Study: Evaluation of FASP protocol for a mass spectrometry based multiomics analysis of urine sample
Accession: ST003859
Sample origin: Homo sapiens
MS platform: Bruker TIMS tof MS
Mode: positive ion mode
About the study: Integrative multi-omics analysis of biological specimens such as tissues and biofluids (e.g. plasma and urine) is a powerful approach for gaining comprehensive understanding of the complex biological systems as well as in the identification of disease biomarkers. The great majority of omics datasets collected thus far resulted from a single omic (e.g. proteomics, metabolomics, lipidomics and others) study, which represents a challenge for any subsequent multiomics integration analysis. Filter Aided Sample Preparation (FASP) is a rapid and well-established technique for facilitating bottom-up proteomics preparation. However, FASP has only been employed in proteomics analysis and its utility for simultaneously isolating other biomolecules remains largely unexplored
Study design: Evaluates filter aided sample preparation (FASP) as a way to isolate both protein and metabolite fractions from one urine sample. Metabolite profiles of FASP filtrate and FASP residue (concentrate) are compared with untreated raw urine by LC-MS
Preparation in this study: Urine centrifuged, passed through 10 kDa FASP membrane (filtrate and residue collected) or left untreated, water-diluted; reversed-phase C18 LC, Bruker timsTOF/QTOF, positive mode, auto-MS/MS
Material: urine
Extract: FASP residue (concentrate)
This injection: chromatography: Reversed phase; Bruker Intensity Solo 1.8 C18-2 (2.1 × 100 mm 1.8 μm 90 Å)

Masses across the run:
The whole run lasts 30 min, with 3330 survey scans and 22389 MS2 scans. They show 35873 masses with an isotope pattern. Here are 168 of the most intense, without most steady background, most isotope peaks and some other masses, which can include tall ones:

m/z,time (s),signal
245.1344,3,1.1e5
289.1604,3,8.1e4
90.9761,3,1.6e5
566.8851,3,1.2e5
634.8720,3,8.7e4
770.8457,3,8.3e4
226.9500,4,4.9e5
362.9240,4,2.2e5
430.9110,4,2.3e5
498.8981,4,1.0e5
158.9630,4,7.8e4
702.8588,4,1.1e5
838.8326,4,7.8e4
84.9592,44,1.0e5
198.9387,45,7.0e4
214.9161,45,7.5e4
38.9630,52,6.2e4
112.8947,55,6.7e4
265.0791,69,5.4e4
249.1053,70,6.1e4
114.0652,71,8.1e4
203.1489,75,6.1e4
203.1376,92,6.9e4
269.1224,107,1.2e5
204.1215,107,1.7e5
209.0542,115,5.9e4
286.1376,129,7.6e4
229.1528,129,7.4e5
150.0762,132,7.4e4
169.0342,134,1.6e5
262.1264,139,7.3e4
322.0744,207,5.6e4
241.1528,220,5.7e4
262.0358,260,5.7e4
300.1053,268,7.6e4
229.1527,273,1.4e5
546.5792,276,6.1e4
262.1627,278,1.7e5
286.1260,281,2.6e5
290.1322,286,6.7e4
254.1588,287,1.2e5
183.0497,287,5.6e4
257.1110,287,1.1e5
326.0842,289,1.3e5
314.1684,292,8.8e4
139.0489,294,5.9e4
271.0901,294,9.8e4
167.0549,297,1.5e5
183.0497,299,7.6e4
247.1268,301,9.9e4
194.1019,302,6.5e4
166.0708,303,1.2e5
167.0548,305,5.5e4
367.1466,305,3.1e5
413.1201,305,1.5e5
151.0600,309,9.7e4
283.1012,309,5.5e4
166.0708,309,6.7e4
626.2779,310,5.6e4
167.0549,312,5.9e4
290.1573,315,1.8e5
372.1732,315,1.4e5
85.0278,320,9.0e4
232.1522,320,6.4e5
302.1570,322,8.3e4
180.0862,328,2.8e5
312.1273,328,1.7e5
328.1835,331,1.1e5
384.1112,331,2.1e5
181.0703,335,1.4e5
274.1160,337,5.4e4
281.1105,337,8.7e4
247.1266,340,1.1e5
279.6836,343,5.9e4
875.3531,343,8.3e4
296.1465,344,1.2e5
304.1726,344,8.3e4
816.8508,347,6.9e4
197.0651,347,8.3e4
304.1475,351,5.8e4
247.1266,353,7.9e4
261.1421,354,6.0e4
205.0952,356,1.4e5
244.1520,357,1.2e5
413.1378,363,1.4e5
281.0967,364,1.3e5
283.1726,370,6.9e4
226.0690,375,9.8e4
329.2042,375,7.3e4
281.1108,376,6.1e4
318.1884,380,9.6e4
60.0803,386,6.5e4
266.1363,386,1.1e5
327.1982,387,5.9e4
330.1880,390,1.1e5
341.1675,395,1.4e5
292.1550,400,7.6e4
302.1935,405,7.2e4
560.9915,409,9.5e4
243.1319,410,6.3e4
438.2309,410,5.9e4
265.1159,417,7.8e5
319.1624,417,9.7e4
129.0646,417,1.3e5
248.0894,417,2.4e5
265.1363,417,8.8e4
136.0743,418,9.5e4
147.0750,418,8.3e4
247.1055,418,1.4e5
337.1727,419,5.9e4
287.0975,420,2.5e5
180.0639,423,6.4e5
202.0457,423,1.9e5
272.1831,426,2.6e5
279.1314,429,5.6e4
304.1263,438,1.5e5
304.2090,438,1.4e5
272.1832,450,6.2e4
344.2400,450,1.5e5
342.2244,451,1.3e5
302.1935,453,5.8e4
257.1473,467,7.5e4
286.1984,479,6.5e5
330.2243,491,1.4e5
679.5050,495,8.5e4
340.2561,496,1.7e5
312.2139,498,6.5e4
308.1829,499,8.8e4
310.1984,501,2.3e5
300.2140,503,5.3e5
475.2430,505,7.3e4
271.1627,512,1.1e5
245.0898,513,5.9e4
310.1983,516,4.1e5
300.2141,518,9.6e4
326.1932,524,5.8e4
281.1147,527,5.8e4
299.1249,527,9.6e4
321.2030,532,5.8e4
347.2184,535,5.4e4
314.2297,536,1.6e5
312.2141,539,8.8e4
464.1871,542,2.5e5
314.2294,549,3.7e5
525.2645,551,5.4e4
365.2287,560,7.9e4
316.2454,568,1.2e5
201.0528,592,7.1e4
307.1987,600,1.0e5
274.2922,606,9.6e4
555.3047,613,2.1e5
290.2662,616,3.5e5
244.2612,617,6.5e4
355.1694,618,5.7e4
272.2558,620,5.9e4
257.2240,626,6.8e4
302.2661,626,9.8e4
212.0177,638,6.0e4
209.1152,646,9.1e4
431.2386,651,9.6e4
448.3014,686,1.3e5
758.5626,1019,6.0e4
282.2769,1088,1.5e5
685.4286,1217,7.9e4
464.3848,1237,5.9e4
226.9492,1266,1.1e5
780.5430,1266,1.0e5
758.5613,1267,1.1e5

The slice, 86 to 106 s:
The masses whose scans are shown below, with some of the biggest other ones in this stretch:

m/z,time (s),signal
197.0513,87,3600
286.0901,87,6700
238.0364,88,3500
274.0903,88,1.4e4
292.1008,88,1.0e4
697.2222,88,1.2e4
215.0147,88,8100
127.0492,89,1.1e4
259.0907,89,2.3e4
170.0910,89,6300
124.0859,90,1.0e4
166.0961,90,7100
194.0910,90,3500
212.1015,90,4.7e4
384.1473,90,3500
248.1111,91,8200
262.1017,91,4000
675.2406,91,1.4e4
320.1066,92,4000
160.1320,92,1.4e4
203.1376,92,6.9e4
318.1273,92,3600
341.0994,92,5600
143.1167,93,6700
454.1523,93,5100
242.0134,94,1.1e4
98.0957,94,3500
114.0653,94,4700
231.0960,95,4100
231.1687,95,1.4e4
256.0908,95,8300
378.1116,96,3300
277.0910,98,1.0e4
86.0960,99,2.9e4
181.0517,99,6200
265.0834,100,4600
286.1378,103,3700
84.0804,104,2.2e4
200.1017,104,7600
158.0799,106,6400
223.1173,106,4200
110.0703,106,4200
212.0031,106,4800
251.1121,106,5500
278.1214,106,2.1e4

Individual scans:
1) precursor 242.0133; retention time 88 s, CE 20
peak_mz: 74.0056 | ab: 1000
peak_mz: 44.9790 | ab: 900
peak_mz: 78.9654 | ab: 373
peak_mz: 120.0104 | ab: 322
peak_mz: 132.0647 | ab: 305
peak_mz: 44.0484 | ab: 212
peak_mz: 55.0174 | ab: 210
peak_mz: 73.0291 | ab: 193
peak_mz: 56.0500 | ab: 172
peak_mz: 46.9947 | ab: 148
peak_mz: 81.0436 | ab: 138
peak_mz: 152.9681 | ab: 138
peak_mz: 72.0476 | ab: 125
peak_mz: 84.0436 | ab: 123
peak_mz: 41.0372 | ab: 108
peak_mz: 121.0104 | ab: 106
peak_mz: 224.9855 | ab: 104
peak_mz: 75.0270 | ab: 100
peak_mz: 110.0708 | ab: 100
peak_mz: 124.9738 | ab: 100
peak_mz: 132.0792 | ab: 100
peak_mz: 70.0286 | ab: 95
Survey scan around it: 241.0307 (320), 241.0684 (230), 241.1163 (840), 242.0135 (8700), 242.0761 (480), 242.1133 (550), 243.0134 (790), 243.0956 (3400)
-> Tentatively 3-Mercaptolactate-cysteine disulfide, NC(CSSCC(O)C(=O)O)C(=O)O (C6H11NO5S2, [M+H]+). Estimated probability 0.51.
Fragment ions: 44.0484 = C2H6N+; 44.9790 = CHS+; 46.9947 = CH3S+; 55.0174 = C3H3O+; 56.0500 = C3H6N+; 70.0286 = C3H4NO+; 74.0056 = C2H4NS+; 84.0436 = C4H6NO+; 120.0104 = C3H6NO2S+; 132.0647 = C5H10NO3+
Chance of each structure for C6H11NO5S2 [M+H]+: 51% 3-Mercaptolactate-cysteine disulfide, NC(CSSCC(O)C(=O)O)C(=O)O; 49% something else

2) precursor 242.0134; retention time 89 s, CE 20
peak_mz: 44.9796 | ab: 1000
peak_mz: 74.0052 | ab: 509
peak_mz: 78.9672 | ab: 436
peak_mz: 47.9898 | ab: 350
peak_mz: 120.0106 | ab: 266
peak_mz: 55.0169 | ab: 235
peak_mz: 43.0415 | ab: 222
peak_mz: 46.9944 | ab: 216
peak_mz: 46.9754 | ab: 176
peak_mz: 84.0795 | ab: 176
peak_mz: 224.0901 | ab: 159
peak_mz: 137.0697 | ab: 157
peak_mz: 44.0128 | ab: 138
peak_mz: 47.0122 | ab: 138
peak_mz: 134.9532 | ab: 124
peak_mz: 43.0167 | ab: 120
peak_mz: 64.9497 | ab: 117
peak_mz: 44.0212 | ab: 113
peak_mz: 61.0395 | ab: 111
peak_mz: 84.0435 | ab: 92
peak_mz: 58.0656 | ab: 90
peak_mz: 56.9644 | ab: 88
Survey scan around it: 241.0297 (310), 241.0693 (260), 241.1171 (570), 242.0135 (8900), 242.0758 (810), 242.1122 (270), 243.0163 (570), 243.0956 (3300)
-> Ion C6H12NO5S2+, likely [M+H]+ of C6H11NO5S2; structure open. Estimated probability 0.93. Class: Carboxylic acids and derivatives.
Fragment ions: 43.0167 = C2H3O+; 44.0128 = CH2NO+; 44.9796 = CHS+; 46.9944 = CH3S+; 47.0122 = CH3O2+; 55.0169 = C3H3O+; 58.0656 = C3H8N+; 74.0052 = C2H4NS+; 78.9672 = CH3S2+; 84.0435 = C4H6NO+; 84.0795 = C5H10N+; 120.0106 = C3H6NO2S+
Chance of each structure for C6H11NO5S2 [M+H]+: 33% 3-Mercaptolactate-cysteine disulfide, NC(CSSCC(O)C(=O)O)C(=O)O; 67% something else

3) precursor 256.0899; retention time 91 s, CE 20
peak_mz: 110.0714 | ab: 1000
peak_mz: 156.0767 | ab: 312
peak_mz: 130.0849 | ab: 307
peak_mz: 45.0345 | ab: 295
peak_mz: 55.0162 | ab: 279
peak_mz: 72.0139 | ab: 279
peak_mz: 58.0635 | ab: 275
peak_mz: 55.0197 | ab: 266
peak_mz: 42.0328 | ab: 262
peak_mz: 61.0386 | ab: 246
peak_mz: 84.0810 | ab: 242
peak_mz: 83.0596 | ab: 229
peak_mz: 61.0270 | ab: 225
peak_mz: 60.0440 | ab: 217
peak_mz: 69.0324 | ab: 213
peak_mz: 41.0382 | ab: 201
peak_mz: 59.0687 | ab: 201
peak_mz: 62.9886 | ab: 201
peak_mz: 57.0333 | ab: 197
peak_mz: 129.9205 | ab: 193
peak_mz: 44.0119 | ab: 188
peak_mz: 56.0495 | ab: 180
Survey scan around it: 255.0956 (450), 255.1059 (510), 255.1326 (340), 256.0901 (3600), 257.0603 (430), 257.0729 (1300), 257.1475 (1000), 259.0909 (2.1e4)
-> The ion is C10H14N3O5+. This scan alone may not settle the call. Estimated probability 0.91.
Fragment ions: 41.0382 = C3H5+; 42.0328 = C2H4N+; 44.0119 = CH2NO+; 56.0495 = C3H6N+; 57.0333 = C3H5O+; 60.0440 = C2H6NO+; 69.0324 = C4H5O+; 83.0596 = C4H7N2+; 84.0810 = C5H10N+; 130.0849 = C6H12NO2+

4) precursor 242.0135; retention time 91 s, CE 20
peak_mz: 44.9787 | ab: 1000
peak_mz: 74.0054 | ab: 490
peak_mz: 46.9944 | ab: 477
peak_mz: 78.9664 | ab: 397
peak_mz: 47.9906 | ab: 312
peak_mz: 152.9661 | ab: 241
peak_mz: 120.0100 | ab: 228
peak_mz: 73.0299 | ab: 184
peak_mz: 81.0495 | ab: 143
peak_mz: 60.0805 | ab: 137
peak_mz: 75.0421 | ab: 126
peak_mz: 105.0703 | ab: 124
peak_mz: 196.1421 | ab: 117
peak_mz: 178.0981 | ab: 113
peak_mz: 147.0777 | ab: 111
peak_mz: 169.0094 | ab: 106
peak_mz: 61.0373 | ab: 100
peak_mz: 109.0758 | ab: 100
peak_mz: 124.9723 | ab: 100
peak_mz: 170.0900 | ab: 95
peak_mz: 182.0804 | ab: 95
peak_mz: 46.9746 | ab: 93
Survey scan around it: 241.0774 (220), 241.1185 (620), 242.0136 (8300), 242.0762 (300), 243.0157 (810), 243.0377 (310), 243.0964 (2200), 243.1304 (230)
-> Ion C6H12NO5S2+, likely [M+H]+ of C6H11NO5S2; structure open. Estimated probability 0.89. Class: Carboxylic acids and derivatives. This scan alone may not settle the call.
Fragment ions: 44.9787 = CHS+; 46.9944 = CH3S+; 60.0805 = C3H10N+; 74.0054 = C2H4NS+; 78.9664 = CH3S2+; 120.0100 = C3H6NO2S+; 124.9723 = C2H5O2S2+; 152.9661 = C3H5O3S2+ (C3H7NO2 lost)
Chance of each structure for C6H11NO5S2 [M+H]+: 27% 3-Mercaptolactate-cysteine disulfide, NC(CSSCC(O)C(=O)O)C(=O)O; 73% something else

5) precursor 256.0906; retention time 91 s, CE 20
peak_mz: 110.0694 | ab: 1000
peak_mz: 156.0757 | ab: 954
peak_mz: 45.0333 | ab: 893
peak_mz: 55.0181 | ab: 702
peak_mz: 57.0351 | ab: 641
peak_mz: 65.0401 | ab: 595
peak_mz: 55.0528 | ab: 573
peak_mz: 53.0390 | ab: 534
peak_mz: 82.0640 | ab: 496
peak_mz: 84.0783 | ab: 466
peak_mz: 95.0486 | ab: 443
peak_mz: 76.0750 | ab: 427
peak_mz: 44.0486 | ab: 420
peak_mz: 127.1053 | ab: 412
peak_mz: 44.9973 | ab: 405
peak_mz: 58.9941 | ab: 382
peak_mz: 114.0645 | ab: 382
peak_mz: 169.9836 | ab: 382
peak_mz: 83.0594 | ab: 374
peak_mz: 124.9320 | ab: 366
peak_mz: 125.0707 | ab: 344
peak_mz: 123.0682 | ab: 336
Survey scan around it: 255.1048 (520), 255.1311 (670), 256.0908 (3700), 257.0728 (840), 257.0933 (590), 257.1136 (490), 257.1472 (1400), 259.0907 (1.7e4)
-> The ion is C10H14N3O5+. This scan alone may not settle the call.

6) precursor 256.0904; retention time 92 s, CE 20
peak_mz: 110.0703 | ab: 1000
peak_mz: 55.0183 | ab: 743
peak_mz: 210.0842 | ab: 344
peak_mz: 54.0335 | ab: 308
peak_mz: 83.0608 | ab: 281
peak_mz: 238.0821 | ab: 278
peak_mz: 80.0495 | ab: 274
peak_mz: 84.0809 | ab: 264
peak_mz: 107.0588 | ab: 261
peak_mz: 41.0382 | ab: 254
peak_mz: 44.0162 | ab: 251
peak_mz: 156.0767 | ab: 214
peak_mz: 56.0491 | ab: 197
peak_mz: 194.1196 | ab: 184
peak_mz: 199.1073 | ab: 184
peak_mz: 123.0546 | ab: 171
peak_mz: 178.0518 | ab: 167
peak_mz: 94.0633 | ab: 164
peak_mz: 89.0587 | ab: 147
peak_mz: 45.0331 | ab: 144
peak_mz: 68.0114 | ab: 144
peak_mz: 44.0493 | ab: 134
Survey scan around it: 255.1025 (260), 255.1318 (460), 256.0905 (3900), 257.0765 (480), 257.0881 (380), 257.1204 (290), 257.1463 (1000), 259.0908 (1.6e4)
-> The ion is C10H14N3O5+. Estimated probability 0.93.
Fragment ions: 41.0382 = C3H5+; 44.0493 = C2H6N+; 45.0331 = C2H5O+; 54.0335 = C3H4N+; 55.0183 = C3H3O+; 56.0491 = C3H6N+; 80.0495 = C5H6N+; 84.0809 = C5H10N+; 89.0587 = C4H9O2+; 107.0588 = C6H7N2+; 110.0703 = C5H8N3+; 123.0546 = C6H7N2O+

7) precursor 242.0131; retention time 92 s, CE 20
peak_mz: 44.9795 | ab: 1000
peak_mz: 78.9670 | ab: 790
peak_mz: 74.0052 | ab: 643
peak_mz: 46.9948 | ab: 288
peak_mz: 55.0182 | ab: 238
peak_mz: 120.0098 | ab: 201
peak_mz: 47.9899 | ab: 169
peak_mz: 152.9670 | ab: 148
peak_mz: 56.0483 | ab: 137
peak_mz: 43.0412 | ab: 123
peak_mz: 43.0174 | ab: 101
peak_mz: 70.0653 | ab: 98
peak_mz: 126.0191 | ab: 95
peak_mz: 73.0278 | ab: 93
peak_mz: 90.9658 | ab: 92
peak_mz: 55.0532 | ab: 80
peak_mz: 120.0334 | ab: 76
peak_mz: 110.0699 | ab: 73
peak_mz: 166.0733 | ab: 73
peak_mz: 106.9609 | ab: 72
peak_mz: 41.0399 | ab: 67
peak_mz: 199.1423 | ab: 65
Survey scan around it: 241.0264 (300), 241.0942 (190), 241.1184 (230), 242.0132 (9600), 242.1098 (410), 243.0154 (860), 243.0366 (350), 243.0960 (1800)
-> Ion C6H12NO5S2+, likely [M+H]+ of C6H11NO5S2; structure open. Estimated probability 0.96. Class: Carboxylic acids and derivatives.
Fragment ions: 43.0174 = C2H3O+; 44.9795 = CHS+; 46.9948 = CH3S+; 55.0182 = C3H3O+; 55.0532 = C4H7+; 56.0483 = C3H6N+; 70.0653 = C4H8N+; 73.0278 = C3H5O2+; 74.0052 = C2H4NS+; 78.9670 = CH3S2+; 90.9658 = C2H3S2+; 106.9609 = C2H3OS2+; 120.0098 = C3H6NO2S+; 152.9670 = C3H5O3S2+ (C3H7NO2 lost)
Chance of each structure for C6H11NO5S2 [M+H]+: 33% 3-Mercaptolactate-cysteine disulfide, NC(CSSCC(O)C(=O)O)C(=O)O; 67% something else

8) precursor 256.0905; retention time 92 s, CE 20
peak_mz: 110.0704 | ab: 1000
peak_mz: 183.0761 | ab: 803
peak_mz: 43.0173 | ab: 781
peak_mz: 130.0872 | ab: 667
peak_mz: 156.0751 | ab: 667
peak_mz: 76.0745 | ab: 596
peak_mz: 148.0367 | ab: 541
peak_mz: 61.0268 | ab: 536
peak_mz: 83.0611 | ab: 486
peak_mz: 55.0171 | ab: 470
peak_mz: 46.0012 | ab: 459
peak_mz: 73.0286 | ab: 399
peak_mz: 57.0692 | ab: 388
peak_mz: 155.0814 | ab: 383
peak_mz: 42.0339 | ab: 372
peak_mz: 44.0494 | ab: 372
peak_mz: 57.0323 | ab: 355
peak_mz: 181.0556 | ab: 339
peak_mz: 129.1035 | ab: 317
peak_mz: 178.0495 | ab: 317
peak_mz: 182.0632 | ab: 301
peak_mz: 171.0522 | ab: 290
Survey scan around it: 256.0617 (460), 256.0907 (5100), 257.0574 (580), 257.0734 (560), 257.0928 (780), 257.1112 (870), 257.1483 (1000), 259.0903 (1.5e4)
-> The ion is C10H14N3O5+. This scan alone may not settle the call. Estimated probability 0.91.
Fragment ions: 42.0339 = C2H4N+; 43.0173 = C2H3O+; 44.0494 = C2H6N+; 55.0171 = C3H3O+; 57.0323 = C3H5O+; 57.0692 = C4H9+; 73.0286 = C3H5O2+; 76.0745 = C3H10NO+; 110.0704 = C5H8N3+; 156.0751 = C6H10N3O2+; 171.0522 = C7H9NO4+•; 178.0495 = C9H8NO3+ (CH6N2O2 lost)

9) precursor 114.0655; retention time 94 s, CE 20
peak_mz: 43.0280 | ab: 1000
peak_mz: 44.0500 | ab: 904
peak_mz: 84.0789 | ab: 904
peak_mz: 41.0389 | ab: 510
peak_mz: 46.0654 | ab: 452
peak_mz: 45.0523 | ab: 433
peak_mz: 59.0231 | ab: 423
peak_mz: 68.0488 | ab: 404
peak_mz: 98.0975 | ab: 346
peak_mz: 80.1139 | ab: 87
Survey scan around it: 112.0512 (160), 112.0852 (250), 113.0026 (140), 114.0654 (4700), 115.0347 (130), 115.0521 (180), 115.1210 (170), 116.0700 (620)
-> Best ion formula, uncertain: C4H8N3O+. Estimated probability 0.66.
Fragment ions: 41.0389 = C3H5+ (CH3N3O lost); 44.0500 = C2H6N+ (C2H2N2O lost); 46.0654 = C2H8N+ (C2N2O lost)
Chance of each structure for C4H7N3O [M+H]+: 26% Creatinine, CN1CC(=O)NC1=N; 74% something else

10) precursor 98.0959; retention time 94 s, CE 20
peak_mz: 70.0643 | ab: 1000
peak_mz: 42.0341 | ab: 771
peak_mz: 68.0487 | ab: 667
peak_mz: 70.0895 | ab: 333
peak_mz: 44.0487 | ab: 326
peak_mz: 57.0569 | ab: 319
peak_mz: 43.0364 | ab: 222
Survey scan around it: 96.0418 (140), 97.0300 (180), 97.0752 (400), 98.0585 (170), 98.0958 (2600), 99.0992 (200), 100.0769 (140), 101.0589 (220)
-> The ion is C6H12N+. Estimated probability 1.00.
Fragment ions: 42.0341 = C2H4N+ (C4H8 lost); 44.0487 = C2H6N+ (C4H6 lost); 68.0487 = C4H6N+ (C2H6 lost); 70.0643 = C4H8N+ (C2H4 lost)
Chance of each structure: 10% 1-methylpiperidin-3-ol, CN1CCCC(O)C1 as [M+H-H2O]+; 5% 1-methyl-1-azoniabicyclo[3.1.0]hexane, C[N+]12CCCC1C2 as [M]+; 3% 1-ethyl-3,4-dihydro-2H-pyrrol-1-ium, CC[N+]1=CCCC1 as [M]+; 82% something else

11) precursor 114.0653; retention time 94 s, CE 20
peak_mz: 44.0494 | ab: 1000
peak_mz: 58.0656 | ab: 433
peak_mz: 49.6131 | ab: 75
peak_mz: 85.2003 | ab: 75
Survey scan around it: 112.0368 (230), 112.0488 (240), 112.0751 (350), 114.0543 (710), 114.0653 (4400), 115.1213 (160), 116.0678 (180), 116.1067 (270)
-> Tentatively Creatinine, CN1CC(=O)NC1=N (C4H7N3O, [M+H]+). This scan alone may not settle the call. Estimated probability 0.54.
Fragment ions: 44.0494 = C2H6N+ (C2H2N2O lost); 58.0656 = C3H8N+ (CN2O lost)
Chance of each structure for C4H7N3O [M+H]+: 54% Creatinine, CN1CC(=O)NC1=N; 8% Cc1[nH]c(N)nc1O (in silico); 38% something else

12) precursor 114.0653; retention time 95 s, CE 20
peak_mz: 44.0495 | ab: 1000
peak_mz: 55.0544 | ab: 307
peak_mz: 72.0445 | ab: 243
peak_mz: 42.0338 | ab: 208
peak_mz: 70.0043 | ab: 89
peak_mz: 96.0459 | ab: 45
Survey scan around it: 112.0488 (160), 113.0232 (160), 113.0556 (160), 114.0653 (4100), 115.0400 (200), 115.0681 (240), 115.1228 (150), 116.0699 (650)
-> Tentatively Creatinine, CN1CC(=O)NC1=N (C4H7N3O, [M+H]+). Estimated probability 0.56.
Fragment ions: 42.0338 = C2H4N+ (C2H4N2O lost); 44.0495 = C2H6N+ (C2H2N2O lost); 72.0445 = C3H6NO+ (CH2N2 lost)
Chance of each structure for C4H7N3O [M+H]+: 56% Creatinine, CN1CC(=O)NC1=N; 9% Cc1[nH]c(N)nc1O (in silico); 35% something else

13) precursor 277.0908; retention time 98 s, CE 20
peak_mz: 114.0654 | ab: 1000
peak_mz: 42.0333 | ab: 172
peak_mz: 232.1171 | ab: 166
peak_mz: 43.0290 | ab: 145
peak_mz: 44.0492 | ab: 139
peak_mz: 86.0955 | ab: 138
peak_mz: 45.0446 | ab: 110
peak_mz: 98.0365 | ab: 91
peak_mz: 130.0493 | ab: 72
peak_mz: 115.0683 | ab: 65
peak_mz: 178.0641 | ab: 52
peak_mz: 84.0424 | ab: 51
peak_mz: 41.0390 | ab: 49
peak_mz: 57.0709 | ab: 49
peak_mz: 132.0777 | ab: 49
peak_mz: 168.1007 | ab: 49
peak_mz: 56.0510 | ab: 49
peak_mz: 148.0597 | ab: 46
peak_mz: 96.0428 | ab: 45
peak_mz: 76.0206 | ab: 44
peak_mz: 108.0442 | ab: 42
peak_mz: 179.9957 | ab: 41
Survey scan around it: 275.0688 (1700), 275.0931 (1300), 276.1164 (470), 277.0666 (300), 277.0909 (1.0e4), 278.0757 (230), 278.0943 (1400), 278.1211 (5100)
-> Best ion formula, uncertain: C12H13N4O4+. This scan alone may not settle the call. Estimated probability 0.78.
Fragment ions: 41.0390 = C3H5+; 42.0333 = C2H4N+; 44.0492 = C2H6N+; 108.0442 = C6H6NO+; 114.0654 = C4H8N3O+; 130.0493 = C5H8NO3+

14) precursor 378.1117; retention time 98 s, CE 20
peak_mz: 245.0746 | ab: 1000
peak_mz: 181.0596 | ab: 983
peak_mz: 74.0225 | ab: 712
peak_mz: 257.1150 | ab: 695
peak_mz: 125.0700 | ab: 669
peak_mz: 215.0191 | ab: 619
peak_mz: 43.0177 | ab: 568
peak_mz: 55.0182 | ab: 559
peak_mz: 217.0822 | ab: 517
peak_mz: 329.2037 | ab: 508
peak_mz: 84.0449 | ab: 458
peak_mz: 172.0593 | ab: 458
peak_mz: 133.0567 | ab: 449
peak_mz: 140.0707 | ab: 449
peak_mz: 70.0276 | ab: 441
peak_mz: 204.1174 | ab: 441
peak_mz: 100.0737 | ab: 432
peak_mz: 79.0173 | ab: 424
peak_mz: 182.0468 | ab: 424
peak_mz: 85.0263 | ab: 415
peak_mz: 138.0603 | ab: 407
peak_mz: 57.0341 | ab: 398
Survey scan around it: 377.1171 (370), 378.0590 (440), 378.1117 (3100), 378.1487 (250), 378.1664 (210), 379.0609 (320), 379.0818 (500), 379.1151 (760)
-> Fragments with one fitting formula: 172.0593 C7H10NO4+, 125.0700 C6H9N2O+, 79.0173 C5H3O+, 43.0177 C2H3O+.

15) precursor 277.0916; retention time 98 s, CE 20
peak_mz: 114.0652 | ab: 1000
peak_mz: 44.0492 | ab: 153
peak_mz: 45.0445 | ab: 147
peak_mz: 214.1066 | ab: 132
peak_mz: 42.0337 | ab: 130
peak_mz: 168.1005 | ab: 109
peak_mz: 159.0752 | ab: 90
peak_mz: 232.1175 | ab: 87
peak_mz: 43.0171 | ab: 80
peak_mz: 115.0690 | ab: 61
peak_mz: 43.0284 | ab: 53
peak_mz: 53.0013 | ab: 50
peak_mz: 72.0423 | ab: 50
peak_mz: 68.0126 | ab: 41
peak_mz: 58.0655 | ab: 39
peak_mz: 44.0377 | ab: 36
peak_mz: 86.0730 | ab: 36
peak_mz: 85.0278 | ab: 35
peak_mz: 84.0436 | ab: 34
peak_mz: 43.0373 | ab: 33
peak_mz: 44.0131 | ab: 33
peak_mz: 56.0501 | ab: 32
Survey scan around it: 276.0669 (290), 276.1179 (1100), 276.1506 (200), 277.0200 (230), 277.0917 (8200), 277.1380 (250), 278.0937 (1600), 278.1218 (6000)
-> Best ion formula, uncertain: C12H13N4O4+. This scan alone may not settle the call. Estimated probability 0.77.
Fragment ions: 42.0337 = C2H4N+; 43.0171 = C2H3O+; 44.0492 = C2H6N+; 53.0013 = C3HO+; 68.0126 = C3H2NO+; 114.0652 = C4H8N3O+

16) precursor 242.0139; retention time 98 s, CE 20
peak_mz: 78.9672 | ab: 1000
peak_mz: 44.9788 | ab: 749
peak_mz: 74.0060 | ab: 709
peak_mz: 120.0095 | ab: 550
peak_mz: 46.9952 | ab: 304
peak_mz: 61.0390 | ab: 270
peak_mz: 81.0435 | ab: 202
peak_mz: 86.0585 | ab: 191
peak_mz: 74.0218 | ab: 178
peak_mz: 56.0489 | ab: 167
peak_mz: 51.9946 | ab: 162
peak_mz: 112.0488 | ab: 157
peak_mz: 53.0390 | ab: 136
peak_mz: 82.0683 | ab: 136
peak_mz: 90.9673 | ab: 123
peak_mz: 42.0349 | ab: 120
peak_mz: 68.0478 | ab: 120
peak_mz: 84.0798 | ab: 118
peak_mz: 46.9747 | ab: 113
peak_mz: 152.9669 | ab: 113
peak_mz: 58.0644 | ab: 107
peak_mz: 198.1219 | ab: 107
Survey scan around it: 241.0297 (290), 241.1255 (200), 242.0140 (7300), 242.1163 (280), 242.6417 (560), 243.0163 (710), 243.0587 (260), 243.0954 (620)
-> Ion C6H12NO5S2+, likely [M+H]+ of C6H11NO5S2; structure open. Estimated probability 0.85. Class: Carboxylic acids and derivatives. This scan alone may not settle the call.
Fragment ions: 44.9788 = CHS+; 46.9952 = CH3S+; 51.9946 = C3O+•; 53.0390 = C4H5+; 56.0489 = C3H6N+; 58.0644 = C3H8N+; 74.0060 = C2H4NS+; 78.9672 = CH3S2+; 84.0798 = C5H10N+; 86.0585 = C4H8NO+; 90.9673 = C2H3S2+; 152.9669 = C3H5O3S2+ (C3H7NO2 lost)
Chance of each structure for C6H11NO5S2 [M+H]+: 27% 3-Mercaptolactate-cysteine disulfide, NC(CSSCC(O)C(=O)O)C(=O)O; 73% something else

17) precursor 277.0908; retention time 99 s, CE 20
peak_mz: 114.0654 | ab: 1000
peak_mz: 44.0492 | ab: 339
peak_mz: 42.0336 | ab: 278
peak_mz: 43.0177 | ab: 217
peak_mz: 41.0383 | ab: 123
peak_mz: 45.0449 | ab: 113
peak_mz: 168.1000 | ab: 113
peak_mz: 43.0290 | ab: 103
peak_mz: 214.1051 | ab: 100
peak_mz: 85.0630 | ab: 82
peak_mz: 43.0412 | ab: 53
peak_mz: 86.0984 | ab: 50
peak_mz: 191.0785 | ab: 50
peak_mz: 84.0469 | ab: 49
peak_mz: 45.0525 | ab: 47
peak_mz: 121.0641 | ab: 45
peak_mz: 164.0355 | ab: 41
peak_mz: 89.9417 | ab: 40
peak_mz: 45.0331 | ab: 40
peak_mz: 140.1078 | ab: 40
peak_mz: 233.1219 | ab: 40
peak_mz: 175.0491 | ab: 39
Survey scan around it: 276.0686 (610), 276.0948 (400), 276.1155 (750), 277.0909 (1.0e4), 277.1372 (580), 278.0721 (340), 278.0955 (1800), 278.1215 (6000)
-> Best ion formula, uncertain: C12H13N4O4+. This scan alone may not settle the call. Estimated probability 0.78.
Fragment ions: 41.0383 = C3H5+; 42.0336 = C2H4N+; 43.0177 = C2H3O+; 44.0492 = C2H6N+; 114.0654 = C4H8N3O+; 121.0641 = C8H9O+

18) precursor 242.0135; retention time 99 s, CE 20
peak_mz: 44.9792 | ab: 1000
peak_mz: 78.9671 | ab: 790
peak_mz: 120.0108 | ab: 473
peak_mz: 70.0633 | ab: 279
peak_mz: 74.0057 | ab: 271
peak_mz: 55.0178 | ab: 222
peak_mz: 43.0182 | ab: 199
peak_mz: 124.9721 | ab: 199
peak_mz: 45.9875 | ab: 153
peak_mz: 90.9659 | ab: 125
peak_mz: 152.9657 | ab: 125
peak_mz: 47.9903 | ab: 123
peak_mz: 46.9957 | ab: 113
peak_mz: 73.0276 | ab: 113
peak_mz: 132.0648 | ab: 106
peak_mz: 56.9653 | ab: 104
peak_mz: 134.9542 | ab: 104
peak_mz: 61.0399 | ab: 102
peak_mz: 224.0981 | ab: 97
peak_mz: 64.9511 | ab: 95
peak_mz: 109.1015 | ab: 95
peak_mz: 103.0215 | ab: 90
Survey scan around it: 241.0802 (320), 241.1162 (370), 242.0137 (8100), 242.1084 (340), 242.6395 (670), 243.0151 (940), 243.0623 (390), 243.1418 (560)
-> Ion C6H12NO5S2+, likely [M+H]+ of C6H11NO5S2; structure open. Estimated probability 0.87. Class: Carboxylic acids and derivatives. This scan alone may not settle the call.
Fragment ions: 43.0182 = C2H3O+; 44.9792 = CHS+; 55.0178 = C3H3O+; 64.9511 = HS2+; 73.0276 = C3H5O2+; 74.0057 = C2H4NS+; 78.9671 = CH3S2+; 90.9659 = C2H3S2+; 120.0108 = C3H6NO2S+; 124.9721 = C2H5O2S2+; 132.0648 = C5H10NO3+; 152.9657 = C3H5O3S2+ (C3H7NO2 lost)
Chance of each structure for C6H11NO5S2 [M+H]+: 27% 3-Mercaptolactate-cysteine disulfide, NC(CSSCC(O)C(=O)O)C(=O)O; 73% something else

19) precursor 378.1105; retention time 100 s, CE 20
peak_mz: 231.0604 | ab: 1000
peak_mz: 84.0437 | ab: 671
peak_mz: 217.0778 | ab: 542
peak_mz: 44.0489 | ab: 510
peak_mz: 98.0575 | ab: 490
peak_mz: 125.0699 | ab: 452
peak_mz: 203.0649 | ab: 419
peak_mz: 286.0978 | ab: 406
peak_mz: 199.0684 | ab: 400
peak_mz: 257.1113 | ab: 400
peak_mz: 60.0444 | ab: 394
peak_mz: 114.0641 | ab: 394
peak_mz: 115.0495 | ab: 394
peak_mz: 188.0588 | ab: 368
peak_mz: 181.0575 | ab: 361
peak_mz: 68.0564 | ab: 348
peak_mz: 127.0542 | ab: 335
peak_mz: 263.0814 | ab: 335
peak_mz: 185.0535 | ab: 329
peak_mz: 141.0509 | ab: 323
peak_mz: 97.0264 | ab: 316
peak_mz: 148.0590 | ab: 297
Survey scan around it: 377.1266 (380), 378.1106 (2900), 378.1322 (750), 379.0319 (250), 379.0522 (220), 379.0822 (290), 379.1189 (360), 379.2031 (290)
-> Best ion formula, uncertain: C13H20N3O10+. Estimated probability 0.58.
Fragment ions: 44.0489 = C2H6N+; 60.0444 = C2H6NO+; 84.0437 = C4H6NO+; 97.0264 = C3H3N3O+•; 115.0495 = C4H7N2O2+; 125.0699 = C6H9N2O+; 127.0542 = C10H7+; 148.0590 = C5H10NO4+; 185.0535 = C7H9N2O4+; 203.0649 = C7H11N2O5+; 231.0604 = C8H11N2O6+; 257.1113 = C11H17N2O5+
Chance of each structure for C13H19N3O10 [M+H]+: 10% Glu-Asp-Asp, NC(CCC(=O)O)C(=O)NC(CC(=O)O)C(=O)NC(CC(=O)O)C(=O)O; 6% Asp-Asp-Glu, NC(CC(=O)O)C(=O)NC(CC(=O)O)C(=O)NC(CCC(=O)O)C(=O)O; 84% something else

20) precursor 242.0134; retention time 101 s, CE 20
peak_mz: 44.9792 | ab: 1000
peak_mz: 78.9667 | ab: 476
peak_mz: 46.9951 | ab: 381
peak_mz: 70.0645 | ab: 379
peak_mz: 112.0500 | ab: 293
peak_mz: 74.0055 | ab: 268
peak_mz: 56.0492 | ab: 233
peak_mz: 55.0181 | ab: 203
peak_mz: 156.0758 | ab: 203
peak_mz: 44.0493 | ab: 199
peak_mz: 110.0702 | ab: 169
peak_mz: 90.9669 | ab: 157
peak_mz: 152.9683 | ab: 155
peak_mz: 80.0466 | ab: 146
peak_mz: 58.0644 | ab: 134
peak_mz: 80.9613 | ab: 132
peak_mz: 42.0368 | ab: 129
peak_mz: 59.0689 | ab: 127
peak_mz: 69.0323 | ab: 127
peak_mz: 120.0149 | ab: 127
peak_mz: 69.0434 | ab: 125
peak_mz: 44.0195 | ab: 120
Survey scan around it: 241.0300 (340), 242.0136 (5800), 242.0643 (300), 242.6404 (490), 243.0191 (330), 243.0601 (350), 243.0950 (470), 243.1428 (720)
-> Ion C6H12NO5S2+, likely [M+H]+ of C6H11NO5S2; structure open. Estimated probability 0.89. Class: Carboxylic acids and derivatives. This scan alone may not settle the call.
Fragment ions: 44.0493 = C2H6N+; 44.9792 = CHS+; 46.9951 = CH3S+; 55.0181 = C3H3O+; 56.0492 = C3H6N+; 58.0644 = C3H8N+; 69.0323 = C4H5O+; 70.0645 = C4H8N+; 74.0055 = C2H4NS+; 78.9667 = CH3S2+; 90.9669 = C2H3S2+
Chance of each structure for C6H11NO5S2 [M+H]+: 27% 3-Mercaptolactate-cysteine disulfide, NC(CSSCC(O)C(=O)O)C(=O)O; 73% something else

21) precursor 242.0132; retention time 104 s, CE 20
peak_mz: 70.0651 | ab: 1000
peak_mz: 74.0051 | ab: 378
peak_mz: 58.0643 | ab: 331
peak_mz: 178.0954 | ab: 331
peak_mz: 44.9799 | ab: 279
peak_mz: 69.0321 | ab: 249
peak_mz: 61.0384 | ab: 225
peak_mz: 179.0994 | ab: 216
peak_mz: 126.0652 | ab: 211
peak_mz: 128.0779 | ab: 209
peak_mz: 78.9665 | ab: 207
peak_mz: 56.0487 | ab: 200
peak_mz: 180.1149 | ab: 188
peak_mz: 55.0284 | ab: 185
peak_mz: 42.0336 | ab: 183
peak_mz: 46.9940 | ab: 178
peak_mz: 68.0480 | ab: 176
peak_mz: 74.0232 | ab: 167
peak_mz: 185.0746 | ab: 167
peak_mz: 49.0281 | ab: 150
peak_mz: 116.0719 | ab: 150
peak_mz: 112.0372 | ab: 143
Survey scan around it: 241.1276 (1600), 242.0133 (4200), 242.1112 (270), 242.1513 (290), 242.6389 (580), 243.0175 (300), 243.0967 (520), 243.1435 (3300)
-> Ion C6H12NO5S2+, likely [M+H]+ of C6H11NO5S2; structure open. Estimated probability 0.92. Class: Carboxylic acids and derivatives. This scan alone may not settle the call.
Fragment ions: 42.0336 = C2H4N+; 44.9799 = CHS+; 46.9940 = CH3S+; 49.0281 = CH5O2+; 56.0487 = C3H6N+; 58.0643 = C3H8N+; 69.0321 = C4H5O+; 70.0651 = C4H8N+; 74.0051 = C2H4NS+; 74.0232 = C2H4NO2+; 78.9665 = CH3S2+
Chance of each structure for C6H11NO5S2 [M+H]+: 30% 3-Mercaptolactate-cysteine disulfide, NC(CSSCC(O)C(=O)O)C(=O)O; 70% something else

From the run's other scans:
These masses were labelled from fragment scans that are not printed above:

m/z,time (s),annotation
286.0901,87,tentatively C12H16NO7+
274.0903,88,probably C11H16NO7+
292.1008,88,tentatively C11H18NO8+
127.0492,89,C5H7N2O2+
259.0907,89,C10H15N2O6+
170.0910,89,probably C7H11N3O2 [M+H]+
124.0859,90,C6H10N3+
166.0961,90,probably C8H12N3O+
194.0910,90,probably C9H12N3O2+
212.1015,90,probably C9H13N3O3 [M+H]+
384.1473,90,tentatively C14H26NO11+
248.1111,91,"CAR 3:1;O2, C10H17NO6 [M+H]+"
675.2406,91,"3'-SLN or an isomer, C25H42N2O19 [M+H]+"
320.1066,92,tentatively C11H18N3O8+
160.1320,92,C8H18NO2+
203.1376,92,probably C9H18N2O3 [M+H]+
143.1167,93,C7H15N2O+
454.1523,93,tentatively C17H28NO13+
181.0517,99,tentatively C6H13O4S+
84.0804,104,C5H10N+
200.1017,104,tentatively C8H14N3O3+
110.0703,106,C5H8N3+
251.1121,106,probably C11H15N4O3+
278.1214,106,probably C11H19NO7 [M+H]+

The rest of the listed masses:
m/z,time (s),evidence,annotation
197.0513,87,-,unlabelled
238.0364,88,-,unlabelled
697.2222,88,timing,probably [M+Na]+ of the molecule that gives 675.2406 (3'-SLN or an isomer)
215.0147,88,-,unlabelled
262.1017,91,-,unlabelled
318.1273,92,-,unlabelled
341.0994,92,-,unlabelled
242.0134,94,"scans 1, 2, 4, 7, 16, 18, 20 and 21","tentatively 3-Mercaptolactate-cysteine disulfide, C6H11NO5S2 [M+H]+"
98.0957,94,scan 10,C6H12N+
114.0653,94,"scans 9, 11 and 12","tentatively Creatinine, C4H7N3O [M+H]+"
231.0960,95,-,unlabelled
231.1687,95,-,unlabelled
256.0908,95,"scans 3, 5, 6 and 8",probably C10H14N3O5+
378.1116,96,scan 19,tentatively C13H20N3O10+
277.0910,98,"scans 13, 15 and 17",tentatively C12H13N4O4+
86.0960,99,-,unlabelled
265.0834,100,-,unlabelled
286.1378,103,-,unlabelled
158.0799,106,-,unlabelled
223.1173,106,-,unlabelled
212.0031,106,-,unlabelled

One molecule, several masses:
- At 91 s, 2 masses probably come from one molecule, 3'-SLN or an isomer (C25H42N2O19): 675.2406 [M+H]+ and 697.2222 [M+Na]+.